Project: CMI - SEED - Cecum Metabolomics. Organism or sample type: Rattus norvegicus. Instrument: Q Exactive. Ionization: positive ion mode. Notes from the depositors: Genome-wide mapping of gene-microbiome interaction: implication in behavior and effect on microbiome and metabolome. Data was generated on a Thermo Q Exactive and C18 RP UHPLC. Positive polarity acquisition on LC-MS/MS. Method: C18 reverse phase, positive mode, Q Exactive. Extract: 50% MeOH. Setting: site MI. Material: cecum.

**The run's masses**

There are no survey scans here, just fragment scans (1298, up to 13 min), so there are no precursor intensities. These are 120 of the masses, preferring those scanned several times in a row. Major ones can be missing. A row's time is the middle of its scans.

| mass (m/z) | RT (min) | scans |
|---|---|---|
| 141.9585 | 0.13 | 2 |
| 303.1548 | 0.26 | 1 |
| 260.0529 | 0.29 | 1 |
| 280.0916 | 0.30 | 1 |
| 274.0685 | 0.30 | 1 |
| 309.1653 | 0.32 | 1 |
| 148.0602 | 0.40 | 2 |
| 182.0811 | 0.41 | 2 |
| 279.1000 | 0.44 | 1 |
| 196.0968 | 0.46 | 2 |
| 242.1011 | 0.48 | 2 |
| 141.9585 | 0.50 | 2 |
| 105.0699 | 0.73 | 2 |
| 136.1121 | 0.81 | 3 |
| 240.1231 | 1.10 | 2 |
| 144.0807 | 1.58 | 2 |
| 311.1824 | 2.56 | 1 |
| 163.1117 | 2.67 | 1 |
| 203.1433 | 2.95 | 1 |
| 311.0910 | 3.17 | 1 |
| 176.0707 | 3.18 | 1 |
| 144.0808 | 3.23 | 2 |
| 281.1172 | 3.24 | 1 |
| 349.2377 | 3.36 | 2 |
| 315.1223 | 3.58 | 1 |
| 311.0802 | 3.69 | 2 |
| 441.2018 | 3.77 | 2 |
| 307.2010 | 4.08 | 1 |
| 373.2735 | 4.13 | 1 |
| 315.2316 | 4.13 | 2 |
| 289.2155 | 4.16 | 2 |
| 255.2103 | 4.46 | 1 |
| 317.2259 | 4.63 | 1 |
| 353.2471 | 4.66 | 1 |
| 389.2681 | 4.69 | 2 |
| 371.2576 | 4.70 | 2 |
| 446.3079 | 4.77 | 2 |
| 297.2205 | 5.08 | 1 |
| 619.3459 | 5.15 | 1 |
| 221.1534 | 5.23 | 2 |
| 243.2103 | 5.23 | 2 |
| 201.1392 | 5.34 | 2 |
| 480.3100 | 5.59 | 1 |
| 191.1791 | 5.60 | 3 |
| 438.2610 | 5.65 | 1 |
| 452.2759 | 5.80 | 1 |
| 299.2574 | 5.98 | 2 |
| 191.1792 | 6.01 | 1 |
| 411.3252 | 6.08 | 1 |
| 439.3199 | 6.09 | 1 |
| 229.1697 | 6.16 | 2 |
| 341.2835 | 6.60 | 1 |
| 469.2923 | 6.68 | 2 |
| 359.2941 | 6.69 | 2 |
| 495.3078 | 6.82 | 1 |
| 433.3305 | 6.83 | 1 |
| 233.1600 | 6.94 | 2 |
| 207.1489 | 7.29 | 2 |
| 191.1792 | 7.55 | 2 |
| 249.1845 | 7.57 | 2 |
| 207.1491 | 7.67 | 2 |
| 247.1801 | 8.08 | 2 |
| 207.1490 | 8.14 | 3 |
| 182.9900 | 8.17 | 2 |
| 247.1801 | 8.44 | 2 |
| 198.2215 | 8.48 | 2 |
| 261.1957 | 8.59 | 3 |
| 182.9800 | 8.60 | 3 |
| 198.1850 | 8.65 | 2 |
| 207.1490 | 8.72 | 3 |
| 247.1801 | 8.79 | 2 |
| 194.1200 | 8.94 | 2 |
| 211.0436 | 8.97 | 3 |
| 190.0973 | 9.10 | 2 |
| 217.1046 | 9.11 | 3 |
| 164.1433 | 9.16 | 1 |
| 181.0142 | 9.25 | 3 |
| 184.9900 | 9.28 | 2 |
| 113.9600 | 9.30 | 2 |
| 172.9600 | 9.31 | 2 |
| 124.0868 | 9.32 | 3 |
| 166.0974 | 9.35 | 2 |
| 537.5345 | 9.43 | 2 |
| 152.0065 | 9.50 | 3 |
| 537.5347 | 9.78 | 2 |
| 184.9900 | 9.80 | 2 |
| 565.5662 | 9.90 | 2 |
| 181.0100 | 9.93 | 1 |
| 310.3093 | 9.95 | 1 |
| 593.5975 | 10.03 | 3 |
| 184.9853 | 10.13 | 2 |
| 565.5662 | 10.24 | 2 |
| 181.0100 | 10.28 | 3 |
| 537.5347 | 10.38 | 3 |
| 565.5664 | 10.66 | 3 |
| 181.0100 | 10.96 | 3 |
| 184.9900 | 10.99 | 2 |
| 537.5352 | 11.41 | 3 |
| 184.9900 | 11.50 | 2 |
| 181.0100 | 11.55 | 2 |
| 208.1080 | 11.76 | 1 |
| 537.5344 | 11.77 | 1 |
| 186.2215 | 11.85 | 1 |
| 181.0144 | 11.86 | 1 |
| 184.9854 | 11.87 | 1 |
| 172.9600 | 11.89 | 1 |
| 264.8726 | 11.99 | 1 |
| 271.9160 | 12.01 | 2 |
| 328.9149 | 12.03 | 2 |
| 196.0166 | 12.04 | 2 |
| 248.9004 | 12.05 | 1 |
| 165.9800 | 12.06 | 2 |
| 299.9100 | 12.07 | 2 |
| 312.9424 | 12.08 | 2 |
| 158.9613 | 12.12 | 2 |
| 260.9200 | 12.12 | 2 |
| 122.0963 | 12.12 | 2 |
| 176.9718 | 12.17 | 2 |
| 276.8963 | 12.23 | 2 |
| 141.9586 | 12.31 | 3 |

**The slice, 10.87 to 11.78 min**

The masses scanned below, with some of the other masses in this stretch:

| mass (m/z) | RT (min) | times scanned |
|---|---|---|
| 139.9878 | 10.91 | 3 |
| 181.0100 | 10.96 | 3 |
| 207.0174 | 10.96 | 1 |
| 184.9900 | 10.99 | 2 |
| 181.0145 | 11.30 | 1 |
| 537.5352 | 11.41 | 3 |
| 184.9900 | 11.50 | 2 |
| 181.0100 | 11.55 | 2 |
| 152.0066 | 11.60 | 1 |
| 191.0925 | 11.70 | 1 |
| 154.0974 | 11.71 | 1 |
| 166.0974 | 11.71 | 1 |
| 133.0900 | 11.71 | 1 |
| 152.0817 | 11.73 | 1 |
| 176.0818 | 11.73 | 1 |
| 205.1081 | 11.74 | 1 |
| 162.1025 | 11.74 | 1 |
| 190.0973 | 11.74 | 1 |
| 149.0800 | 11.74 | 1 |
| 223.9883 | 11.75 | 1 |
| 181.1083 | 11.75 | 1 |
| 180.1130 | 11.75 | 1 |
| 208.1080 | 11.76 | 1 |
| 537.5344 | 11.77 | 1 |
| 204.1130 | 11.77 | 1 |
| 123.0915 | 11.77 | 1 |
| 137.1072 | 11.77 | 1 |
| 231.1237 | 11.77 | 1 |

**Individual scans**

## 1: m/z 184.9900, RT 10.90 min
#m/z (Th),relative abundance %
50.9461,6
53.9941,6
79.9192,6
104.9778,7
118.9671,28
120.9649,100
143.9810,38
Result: Reads as inorganic or metal-containing ion. A better scan would help confirm this. (p = 0.78)

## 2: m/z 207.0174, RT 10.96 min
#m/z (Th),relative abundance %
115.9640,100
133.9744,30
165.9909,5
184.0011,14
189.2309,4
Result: Reads as inorganic or metal-containing ion. (p = 0.80)

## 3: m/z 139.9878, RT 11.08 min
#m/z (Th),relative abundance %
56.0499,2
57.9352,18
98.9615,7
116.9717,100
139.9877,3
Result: Reads as inorganic or metal-containing ion. (p = 0.80)

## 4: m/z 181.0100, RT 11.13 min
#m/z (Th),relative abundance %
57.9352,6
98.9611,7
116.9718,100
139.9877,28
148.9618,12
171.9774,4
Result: Reads as inorganic or metal-containing ion. (p = 0.80)

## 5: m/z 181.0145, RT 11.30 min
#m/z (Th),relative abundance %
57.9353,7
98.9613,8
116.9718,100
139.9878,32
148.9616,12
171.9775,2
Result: Reads as inorganic or metal-containing ion. (p = 0.80)

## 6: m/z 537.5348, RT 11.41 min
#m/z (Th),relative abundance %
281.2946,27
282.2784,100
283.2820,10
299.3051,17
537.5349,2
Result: [M+H]+ of C34H68N2O2; a weak lead is N-[2-(hexadecanoylamino)ethyl]hexadecanamide, CCCCCCCCCCCCCCCC(=O)NCCNC(=O)CCCCCCCCCCCCCCC or something close to it. (p = 0.68). Likely class: Fatty Acyls.
Peaks: 281.2946 C18H37N2+ | 282.2784 C18H36NO+ | 299.3051 C18H39N2O+ | 537.5349 C34H69N2O2+ (precursor)

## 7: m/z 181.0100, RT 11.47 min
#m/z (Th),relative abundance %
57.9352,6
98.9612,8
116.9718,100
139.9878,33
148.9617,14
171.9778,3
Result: Reads as inorganic or metal-containing ion. (p = 0.80)

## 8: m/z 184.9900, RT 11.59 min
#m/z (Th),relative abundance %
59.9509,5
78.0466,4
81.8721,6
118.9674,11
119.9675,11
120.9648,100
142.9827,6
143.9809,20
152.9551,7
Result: Reads as inorganic or metal-containing ion. (p = 0.80)

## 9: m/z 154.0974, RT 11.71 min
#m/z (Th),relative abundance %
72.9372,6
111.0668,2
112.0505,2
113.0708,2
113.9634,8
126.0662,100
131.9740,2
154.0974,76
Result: Ion C7H12N3O+, likely [M+H]+ of C7H11N3O; structure open. (p = 0.81).
Possible structures for C7H11N3O [M+H]+ (probability): 12% 4-ethoxy-6-methylpyrimidin-2-amine, CCOc1cc(C)nc(N)n1 | 88% none of these
Peaks: 126.0662 C5H8N3O+ | 154.0974 C7H12N3O+ (precursor)

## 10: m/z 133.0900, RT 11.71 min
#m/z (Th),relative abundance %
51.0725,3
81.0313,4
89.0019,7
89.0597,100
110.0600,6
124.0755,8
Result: No confident match or formula.

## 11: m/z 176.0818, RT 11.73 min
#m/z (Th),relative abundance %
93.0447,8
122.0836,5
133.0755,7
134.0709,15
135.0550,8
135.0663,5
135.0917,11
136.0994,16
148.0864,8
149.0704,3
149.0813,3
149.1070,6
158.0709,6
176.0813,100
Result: Ion formula C9H10N3O+; adduct and structure open. (p = 0.99).
Peaks: 93.0447 C5H5N2+ | 122.0836 C7H10N2+• | 133.0755 C8H9N2+ | 134.0709 C7H8N3+ | 135.0550 C7H7N2O+ | 148.0864 C8H10N3+ | 149.0704 C8H9N2O+ | 158.0709 C9H8N3+ | 176.0813 C9H10N3O+ (precursor)

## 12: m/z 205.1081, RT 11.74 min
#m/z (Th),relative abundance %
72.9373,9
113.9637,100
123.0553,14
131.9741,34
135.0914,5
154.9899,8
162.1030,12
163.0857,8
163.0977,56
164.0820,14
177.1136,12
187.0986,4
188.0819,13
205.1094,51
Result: Ion formula C10H13N4O+; adduct and structure open. This ion alone may not settle the call.

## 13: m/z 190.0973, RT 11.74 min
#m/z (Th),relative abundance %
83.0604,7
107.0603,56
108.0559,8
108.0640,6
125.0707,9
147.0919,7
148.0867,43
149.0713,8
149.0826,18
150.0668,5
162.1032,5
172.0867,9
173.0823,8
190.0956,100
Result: Mass differences fit H2O to 172.0867, C2H2O to 148.0867, HNCO to 147.0919. By mass alone: 172.0867 C10H10N3+, 148.0867 C8H10N3+, 147.0919 C9H11N2+, 108.0559 C5H6N3+, 107.0603 C6H7N2+, 83.0604 C4H7N2+.

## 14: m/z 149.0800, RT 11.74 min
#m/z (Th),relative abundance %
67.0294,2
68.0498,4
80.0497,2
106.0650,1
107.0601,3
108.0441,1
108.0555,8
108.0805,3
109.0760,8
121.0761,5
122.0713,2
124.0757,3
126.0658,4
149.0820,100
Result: By mass alone: 107.0601 C6H7N2+, 80.0497 C5H6N+, 68.0498 C4H6N+, 67.0294 C3H3N2+.

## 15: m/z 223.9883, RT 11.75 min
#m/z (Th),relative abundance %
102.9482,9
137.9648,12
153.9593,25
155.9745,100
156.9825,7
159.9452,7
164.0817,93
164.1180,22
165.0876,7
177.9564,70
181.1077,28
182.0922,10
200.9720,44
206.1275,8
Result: Reads as inorganic or metal-containing ion. (p = 0.80)

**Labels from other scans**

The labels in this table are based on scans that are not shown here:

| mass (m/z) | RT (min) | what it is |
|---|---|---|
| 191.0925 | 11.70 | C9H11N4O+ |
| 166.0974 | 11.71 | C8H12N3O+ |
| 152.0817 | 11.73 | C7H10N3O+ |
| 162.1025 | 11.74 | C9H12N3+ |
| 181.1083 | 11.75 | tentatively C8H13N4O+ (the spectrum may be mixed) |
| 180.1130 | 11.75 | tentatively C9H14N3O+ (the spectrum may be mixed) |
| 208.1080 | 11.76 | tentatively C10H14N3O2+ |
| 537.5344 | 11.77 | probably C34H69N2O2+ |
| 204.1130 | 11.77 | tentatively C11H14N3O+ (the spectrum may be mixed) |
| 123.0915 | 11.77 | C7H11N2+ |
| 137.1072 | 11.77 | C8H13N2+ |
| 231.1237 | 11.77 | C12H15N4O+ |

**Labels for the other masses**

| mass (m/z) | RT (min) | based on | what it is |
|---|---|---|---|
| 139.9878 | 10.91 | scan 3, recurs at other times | probably an inorganic or metal-containing ion (perhaps background, or a peak's tail) |
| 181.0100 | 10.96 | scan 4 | probably an inorganic or metal-containing ion |
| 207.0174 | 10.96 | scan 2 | probably an inorganic or metal-containing ion |
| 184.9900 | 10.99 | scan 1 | probably an inorganic or metal-containing ion |
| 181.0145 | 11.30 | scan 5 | probably an inorganic or metal-containing ion |
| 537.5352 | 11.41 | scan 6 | tentatively N-[2-(hexadecanoylamino)ethyl]hexadecanamide or an isomer, C34H68N2O2 [M+H]+, usually a lab contaminant |
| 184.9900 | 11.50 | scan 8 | probably an inorganic or metal-containing ion |
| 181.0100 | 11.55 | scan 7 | probably an inorganic or metal-containing ion |
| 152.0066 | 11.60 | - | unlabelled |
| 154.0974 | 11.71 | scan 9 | probably C7H11N3O [M+H]+ |
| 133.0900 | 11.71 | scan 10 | unlabelled |
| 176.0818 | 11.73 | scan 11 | C9H10N3O+ |
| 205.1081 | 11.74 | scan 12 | probably C10H13N4O+ |
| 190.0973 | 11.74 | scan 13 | unlabelled |
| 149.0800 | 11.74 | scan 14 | unlabelled |
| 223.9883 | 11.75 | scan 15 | probably an inorganic or metal-containing ion |